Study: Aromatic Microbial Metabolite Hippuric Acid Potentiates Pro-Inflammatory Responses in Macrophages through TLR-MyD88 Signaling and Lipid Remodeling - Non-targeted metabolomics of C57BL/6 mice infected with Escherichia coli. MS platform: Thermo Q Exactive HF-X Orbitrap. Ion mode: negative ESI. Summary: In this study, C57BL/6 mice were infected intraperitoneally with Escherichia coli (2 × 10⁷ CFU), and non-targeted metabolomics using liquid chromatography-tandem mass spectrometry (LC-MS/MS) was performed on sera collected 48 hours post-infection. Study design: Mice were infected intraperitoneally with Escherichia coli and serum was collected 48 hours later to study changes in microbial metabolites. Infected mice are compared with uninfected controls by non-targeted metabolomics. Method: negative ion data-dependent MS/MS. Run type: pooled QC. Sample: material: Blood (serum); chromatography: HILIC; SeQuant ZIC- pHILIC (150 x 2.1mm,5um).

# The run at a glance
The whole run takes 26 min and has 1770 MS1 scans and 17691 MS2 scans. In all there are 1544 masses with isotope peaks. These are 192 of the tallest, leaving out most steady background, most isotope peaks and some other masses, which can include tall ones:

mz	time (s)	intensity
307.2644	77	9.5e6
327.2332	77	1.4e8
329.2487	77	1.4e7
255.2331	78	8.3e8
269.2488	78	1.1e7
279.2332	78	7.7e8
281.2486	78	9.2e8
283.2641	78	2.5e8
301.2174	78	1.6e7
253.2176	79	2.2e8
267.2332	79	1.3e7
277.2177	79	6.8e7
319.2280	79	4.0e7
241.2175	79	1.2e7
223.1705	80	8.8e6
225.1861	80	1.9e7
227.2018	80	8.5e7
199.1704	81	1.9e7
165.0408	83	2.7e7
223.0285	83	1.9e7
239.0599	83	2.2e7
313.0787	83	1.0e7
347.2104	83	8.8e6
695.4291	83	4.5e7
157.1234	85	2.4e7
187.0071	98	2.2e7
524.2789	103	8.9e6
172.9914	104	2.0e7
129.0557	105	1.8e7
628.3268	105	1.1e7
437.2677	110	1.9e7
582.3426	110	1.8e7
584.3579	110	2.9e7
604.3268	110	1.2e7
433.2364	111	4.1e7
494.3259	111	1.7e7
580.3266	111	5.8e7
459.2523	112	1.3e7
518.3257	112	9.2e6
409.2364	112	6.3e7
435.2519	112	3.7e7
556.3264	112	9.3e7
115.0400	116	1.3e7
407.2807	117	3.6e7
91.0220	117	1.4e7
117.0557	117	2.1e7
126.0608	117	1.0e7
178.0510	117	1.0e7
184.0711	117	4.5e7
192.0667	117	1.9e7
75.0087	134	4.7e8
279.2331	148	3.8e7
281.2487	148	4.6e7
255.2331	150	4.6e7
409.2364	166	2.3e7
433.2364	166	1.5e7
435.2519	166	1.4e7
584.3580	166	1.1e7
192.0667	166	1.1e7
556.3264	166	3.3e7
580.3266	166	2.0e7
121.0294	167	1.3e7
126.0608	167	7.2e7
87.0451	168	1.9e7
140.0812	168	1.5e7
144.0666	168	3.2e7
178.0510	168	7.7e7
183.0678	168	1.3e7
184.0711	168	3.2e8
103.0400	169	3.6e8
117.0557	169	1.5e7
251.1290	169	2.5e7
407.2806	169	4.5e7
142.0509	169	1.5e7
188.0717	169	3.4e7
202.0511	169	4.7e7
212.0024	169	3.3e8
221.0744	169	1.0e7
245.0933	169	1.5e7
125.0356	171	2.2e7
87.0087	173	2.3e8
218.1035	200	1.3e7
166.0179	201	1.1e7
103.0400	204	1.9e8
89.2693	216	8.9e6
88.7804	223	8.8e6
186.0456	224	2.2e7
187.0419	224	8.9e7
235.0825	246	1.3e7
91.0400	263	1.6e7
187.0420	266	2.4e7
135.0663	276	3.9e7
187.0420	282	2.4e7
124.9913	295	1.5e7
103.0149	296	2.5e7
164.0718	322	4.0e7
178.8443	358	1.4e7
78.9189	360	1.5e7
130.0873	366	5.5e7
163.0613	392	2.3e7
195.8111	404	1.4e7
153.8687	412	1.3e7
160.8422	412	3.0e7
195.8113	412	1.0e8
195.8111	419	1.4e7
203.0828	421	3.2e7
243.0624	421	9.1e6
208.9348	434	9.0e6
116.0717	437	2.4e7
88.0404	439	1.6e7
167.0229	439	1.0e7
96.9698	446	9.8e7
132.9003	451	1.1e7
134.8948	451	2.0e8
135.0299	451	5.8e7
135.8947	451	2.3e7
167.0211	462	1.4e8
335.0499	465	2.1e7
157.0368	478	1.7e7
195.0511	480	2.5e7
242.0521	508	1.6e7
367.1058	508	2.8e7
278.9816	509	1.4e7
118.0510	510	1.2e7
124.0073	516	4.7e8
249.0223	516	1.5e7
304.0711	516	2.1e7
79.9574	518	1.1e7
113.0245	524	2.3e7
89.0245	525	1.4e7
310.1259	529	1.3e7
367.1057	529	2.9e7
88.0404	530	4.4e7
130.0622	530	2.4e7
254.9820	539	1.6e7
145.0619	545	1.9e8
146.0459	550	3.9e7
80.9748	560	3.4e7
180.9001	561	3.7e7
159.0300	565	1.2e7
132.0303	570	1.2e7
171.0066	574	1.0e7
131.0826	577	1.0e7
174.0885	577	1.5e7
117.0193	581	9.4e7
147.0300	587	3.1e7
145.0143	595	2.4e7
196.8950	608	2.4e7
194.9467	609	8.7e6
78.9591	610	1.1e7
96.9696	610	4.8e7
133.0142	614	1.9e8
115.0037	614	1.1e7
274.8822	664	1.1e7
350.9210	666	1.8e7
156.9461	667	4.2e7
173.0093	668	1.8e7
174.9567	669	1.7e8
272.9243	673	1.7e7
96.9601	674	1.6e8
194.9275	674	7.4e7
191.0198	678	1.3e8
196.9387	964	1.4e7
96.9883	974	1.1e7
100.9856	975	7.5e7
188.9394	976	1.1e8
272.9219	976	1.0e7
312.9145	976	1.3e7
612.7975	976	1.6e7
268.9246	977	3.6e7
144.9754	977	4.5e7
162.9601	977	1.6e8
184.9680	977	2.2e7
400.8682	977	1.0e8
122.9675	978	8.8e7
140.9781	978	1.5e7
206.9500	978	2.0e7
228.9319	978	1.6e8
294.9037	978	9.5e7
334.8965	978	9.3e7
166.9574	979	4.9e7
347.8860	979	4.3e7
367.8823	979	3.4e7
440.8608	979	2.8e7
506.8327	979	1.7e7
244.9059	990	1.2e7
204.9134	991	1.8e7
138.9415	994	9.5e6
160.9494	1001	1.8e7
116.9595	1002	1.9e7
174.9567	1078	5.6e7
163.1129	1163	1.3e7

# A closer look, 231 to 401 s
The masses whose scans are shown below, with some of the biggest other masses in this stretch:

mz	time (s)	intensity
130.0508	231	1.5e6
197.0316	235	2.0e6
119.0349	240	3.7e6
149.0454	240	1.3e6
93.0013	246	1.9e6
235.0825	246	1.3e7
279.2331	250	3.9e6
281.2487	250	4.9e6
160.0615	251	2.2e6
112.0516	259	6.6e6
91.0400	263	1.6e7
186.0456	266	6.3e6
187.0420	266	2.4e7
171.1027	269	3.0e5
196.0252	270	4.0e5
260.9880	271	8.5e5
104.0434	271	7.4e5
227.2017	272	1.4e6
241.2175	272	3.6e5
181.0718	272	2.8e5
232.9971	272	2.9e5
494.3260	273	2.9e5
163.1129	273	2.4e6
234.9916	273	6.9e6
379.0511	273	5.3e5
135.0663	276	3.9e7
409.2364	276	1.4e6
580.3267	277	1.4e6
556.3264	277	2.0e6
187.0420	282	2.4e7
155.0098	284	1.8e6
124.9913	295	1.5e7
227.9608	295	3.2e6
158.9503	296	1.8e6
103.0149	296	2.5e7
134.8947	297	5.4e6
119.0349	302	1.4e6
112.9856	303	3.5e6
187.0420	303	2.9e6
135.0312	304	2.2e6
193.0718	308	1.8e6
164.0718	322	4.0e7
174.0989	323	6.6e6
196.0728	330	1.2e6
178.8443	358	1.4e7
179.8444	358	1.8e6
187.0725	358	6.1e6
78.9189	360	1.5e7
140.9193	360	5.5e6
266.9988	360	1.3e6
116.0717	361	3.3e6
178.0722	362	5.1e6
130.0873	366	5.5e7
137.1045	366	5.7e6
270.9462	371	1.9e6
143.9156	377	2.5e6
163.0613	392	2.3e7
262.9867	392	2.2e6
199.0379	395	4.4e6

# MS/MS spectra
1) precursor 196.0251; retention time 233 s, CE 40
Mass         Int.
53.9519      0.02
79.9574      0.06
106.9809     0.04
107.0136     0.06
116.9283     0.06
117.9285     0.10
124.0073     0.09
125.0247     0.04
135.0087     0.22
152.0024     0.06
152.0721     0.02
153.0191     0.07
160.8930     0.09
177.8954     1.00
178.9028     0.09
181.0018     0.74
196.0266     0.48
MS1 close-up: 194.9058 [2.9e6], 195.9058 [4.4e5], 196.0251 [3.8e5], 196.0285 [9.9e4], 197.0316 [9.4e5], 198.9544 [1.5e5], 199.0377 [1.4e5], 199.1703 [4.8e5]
Ion C8H6NO5-, likely [M-H]- of C8H7NO5; structure open. The spectrum may be mixed.

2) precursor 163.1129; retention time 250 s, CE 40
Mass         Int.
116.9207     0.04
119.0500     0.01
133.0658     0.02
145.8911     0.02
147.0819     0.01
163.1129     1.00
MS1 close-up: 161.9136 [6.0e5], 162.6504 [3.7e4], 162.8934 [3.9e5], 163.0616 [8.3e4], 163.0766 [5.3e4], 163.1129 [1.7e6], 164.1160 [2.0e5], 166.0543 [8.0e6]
Ion C11H15O-, likely [M-H]- of C11H16O; structure open.

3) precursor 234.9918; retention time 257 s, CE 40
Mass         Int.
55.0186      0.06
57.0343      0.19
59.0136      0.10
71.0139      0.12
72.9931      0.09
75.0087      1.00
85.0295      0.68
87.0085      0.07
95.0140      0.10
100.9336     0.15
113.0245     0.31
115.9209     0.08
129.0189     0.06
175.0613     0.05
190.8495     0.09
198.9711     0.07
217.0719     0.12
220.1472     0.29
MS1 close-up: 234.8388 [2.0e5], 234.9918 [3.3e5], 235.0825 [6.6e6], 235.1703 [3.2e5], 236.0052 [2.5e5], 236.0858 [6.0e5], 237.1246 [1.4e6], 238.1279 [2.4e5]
Tentative formulas, best first: C7H7O7S- 0.77. Top candidate: [M-H]- of C7H8O7S. Under C7H7O7S-: assigned product ions: 129.0189 C5H5O4-, 113.0245 C5H5O3-, 95.0140 C5H3O2-, 87.0085 C3H3O3-, 85.0295 C4H5O2-, 75.0087 C2H3O3-, 72.9931 C2HO3-, 71.0139 C3H3O2-, 59.0136 C2H3O2-, 57.0343 C3H5O-, 55.0186 C3H3O-. The spectrum may be mixed.

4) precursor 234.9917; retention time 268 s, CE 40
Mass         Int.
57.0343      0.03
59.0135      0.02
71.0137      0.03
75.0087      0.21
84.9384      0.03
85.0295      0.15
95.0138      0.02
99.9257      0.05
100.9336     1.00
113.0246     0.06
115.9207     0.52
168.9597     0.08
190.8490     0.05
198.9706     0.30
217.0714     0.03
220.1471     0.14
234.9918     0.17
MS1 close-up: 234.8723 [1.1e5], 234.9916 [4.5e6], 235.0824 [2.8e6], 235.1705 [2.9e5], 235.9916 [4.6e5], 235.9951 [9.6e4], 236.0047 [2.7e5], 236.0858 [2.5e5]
Reads as metal adduct ion.

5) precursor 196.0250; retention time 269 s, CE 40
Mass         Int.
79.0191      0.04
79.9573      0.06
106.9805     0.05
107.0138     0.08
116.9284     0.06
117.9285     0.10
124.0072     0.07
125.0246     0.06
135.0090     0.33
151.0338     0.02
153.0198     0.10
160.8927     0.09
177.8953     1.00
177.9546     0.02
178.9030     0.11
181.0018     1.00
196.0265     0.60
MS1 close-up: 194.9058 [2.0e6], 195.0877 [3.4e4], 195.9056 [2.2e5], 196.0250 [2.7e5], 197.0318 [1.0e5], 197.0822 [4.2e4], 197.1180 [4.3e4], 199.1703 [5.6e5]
Ion C8H6NO5-, likely [M-H]- of C8H7NO5; structure open.
Possible structures for C8H7NO5 [M-H]- (probability): 5-Nitrovanillin, COc1cc(C=O)cc([N+](=O)[O-])c1O (40%); (4-hydroxy-3-methoxyphenyl)-nitromethanone, COc1cc(C(=O)[N+](=O)[O-])ccc1O (3%); something else (57%)
Peak formulas, by exact mass: 79.0191: C5H3O-; 125.0246: C6H5O3- (C2HNO2 lost); 153.0198: C7H5O4- (HNCO lost); 196.0265: C8H6NO5- (precursor)

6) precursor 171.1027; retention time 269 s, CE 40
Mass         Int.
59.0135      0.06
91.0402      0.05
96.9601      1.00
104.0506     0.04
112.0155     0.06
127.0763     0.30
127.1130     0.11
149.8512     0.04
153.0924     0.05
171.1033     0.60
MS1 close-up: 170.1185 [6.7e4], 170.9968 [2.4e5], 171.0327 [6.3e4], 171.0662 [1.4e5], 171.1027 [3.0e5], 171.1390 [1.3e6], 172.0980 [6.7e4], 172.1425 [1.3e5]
Ion formula probably C9H15O3-. May be an in-source fragment. The spectrum may be mixed.

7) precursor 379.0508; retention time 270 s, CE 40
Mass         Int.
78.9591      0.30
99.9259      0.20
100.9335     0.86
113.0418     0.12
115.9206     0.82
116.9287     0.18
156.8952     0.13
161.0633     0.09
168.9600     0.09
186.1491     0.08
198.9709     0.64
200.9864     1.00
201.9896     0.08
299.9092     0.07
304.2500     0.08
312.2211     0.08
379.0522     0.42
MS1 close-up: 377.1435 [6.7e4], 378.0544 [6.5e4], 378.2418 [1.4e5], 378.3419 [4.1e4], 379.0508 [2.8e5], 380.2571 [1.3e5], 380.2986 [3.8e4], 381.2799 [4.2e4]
Reads as inorganic or metal-containing ion.

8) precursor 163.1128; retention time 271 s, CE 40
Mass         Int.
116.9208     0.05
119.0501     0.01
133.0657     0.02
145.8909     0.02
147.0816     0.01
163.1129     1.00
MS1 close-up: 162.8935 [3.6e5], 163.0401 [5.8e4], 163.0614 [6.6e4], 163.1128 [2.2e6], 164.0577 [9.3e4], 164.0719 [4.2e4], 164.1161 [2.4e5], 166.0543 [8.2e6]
Ion C11H15O-, likely [M-H]- of C11H16O; structure open.

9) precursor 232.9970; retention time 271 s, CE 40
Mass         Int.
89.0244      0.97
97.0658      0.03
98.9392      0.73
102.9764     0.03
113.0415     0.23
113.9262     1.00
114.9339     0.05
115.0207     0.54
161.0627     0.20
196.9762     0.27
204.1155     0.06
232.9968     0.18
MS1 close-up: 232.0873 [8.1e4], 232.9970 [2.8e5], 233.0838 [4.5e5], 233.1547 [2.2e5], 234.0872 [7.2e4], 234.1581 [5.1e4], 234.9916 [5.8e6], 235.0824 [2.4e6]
Unknown. The spectrum may be mixed.

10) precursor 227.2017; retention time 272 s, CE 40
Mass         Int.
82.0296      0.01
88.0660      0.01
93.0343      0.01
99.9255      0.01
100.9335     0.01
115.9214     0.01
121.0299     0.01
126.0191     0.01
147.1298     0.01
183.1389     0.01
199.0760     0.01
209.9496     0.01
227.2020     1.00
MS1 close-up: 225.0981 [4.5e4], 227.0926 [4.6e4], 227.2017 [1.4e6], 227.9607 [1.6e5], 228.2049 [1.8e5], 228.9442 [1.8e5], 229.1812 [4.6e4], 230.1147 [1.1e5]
Ion C14H27O2-, likely [M-H]- of C14H28O2; structure open.

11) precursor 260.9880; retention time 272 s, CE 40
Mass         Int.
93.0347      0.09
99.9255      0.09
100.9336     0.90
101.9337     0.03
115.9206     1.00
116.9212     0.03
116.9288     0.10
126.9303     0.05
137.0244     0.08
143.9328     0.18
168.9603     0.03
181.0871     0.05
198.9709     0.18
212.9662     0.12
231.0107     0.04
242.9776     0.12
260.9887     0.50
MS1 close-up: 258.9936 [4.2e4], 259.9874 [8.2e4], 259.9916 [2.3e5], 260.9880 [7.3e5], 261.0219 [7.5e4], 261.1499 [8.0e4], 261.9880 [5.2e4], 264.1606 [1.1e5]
Reads as inorganic or metal-containing ion.

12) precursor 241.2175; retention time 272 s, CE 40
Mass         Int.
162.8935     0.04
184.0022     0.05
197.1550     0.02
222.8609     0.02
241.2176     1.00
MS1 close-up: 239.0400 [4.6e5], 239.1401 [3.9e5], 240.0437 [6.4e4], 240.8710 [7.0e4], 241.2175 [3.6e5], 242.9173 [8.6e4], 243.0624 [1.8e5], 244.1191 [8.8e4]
Ion C15H29O2-, likely [M-H]- of C15H30O2; structure open.

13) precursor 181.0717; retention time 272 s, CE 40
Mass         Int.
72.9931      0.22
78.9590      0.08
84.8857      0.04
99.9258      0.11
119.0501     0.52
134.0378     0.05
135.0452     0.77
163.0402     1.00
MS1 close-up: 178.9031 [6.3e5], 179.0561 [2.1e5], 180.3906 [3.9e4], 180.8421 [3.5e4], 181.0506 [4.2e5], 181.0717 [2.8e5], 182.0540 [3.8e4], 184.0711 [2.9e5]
Ion formula probably C6H13O6-. Much of the strong signal is not assigned to this ion. The spectrum may be mixed.

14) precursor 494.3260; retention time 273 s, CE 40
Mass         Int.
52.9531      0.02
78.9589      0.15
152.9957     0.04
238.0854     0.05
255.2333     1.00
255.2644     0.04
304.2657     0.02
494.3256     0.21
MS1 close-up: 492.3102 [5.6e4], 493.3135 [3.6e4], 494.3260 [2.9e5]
Ion C24H49NO7P-, likely [M-H]- of C24H50NO7P; structure open.
Peak formulas, by exact mass: 78.9589: O3P-; 152.9957: C3H6O5P-; 238.0854: C8H17NO5P-; 255.2333: C16H31O2-; 494.3256: C24H49NO7P- (precursor)

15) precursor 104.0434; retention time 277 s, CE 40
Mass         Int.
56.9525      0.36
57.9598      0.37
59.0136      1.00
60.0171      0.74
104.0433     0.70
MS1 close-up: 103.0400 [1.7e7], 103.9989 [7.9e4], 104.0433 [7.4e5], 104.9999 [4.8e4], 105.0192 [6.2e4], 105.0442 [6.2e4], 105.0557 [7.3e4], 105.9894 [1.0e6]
Ion formula probably C4H7O3-. The selected precursor is its M+1 isotope peak.

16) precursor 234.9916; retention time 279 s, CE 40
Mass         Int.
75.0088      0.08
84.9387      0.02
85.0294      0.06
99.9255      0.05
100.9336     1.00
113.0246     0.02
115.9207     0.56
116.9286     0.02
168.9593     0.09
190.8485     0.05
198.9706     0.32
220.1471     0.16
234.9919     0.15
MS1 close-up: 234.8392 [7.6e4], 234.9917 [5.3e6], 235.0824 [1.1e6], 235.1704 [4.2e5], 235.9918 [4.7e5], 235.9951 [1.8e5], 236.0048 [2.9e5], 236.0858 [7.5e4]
Reads as metal adduct ion.

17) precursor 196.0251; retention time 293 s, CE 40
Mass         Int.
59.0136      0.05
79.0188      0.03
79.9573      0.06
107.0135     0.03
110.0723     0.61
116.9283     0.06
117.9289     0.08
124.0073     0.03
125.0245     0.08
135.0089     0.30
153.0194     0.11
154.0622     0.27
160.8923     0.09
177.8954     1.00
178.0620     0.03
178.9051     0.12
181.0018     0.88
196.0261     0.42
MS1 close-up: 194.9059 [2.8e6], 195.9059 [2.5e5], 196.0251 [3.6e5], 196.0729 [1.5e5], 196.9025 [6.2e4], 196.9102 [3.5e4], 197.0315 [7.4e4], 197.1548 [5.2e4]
Composition C8H6NO5-; not identified further. The spectrum may be mixed.

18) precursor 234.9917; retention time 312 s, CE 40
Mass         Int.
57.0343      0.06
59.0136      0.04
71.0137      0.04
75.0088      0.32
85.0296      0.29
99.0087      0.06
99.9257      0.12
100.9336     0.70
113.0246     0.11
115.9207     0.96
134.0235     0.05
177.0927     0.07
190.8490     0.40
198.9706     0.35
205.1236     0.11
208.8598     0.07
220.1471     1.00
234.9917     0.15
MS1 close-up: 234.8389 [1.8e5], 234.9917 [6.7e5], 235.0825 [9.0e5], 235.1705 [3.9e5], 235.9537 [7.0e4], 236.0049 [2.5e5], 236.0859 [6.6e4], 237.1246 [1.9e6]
Reads as metal adduct ion. The spectrum may be mixed.

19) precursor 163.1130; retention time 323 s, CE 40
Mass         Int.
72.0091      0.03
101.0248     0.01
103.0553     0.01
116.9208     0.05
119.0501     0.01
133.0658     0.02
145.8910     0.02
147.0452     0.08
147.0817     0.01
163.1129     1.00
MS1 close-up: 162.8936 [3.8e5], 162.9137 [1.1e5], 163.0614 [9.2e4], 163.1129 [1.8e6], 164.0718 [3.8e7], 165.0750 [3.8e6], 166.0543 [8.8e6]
Ion C11H15O-, likely [M-H]- of C11H16O; structure open.

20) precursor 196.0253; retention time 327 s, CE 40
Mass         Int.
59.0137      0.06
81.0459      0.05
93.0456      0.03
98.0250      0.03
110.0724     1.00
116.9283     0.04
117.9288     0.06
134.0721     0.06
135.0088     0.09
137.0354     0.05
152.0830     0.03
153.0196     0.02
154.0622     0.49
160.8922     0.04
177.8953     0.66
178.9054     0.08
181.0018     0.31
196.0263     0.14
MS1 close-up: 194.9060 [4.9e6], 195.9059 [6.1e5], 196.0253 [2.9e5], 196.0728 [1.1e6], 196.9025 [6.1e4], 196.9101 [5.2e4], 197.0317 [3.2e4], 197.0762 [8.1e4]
Composition C8H6NO5-; not identified further. Much of the strong signal is not assigned to this ion. The spectrum may be mixed.

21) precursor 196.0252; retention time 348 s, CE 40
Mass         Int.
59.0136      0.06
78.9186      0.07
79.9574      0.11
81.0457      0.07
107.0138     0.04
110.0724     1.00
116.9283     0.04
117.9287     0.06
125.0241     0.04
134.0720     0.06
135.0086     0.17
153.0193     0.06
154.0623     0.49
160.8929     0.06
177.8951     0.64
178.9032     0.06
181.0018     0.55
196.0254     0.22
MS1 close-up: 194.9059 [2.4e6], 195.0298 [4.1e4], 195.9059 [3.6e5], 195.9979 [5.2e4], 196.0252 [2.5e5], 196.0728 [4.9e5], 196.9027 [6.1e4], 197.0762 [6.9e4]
Composition C8H6NO5-; not identified further. Much of the strong signal is not assigned to this ion. The spectrum may be mixed.

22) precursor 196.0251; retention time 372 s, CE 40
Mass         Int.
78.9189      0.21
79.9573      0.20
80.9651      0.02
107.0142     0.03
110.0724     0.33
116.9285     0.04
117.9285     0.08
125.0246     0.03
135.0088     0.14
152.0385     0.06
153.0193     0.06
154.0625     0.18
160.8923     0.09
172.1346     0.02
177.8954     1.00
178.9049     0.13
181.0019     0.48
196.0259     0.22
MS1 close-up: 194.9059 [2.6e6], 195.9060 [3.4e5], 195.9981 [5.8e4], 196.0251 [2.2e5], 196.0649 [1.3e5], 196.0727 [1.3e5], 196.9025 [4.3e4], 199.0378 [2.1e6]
Composition C8H6NO5-; not identified further. The spectrum may be mixed.

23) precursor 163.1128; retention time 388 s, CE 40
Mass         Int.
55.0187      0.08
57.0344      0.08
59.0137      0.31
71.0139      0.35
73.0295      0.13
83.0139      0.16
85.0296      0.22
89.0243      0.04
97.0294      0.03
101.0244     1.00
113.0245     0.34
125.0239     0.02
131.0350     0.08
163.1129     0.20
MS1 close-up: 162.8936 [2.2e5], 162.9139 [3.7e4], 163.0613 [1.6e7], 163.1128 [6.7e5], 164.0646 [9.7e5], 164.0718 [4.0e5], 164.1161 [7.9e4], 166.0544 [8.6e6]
Composition C11H15O-; not identified further. This scan alone may not settle the call. Much of the strong signal is not assigned to this ion. The spectrum may be mixed.

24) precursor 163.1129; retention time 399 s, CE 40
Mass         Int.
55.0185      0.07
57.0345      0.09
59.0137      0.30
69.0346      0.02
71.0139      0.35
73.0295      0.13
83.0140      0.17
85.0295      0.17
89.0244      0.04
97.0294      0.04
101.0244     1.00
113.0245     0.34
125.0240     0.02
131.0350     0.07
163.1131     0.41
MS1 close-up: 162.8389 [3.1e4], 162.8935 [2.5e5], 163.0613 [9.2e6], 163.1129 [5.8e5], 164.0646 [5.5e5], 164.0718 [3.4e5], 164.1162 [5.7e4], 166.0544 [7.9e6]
No confident match or formula. The spectrum may be mixed.

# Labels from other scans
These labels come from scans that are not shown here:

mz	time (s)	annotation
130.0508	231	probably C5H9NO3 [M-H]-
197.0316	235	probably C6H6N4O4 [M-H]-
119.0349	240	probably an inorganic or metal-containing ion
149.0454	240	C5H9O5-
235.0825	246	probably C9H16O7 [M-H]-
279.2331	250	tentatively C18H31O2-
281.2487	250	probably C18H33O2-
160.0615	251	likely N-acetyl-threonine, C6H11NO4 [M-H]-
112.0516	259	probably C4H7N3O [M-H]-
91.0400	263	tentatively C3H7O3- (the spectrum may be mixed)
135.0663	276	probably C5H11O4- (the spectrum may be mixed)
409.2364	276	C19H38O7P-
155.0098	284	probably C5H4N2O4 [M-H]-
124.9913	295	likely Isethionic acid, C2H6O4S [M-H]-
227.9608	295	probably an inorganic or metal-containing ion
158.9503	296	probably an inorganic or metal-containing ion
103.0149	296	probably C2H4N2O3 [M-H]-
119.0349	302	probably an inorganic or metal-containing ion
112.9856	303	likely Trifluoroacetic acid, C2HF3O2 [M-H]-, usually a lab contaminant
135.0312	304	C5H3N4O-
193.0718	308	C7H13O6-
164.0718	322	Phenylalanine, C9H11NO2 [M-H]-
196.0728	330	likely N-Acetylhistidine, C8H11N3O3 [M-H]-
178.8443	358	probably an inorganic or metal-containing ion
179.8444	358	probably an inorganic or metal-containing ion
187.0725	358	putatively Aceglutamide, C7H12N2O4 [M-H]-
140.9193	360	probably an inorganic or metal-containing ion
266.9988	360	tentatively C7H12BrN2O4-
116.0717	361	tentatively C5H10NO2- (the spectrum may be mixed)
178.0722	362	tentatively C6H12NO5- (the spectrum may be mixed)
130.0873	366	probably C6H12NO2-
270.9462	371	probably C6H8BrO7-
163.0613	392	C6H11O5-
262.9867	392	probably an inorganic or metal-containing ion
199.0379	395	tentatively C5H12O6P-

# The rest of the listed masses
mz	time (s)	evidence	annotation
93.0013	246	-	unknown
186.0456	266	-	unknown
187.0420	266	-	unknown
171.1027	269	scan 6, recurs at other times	tentatively C9H15O3- (the spectrum may be mixed) (perhaps background, or a peak's tail)
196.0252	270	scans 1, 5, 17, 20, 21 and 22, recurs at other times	probably C8H7NO5 [M-H]- (the spectrum may be mixed) (perhaps background, or a peak's tail)
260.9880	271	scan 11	probably an inorganic or metal-containing ion
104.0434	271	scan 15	perhaps an isotope peak of C4H7O3-
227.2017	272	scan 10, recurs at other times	probably C14H28O2 [M-H]- (perhaps background, or a peak's tail)
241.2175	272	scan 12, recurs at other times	probably C15H30O2 [M-H]- (perhaps background, or a peak's tail)
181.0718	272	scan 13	tentatively C6H13O6- (the spectrum may be mixed)
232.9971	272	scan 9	unknown
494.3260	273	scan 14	probably C24H50NO7P [M-H]-
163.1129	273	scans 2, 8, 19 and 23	probably C11H16O [M-H]-
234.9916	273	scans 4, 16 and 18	probably a metal adduct ion
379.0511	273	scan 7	probably an inorganic or metal-containing ion
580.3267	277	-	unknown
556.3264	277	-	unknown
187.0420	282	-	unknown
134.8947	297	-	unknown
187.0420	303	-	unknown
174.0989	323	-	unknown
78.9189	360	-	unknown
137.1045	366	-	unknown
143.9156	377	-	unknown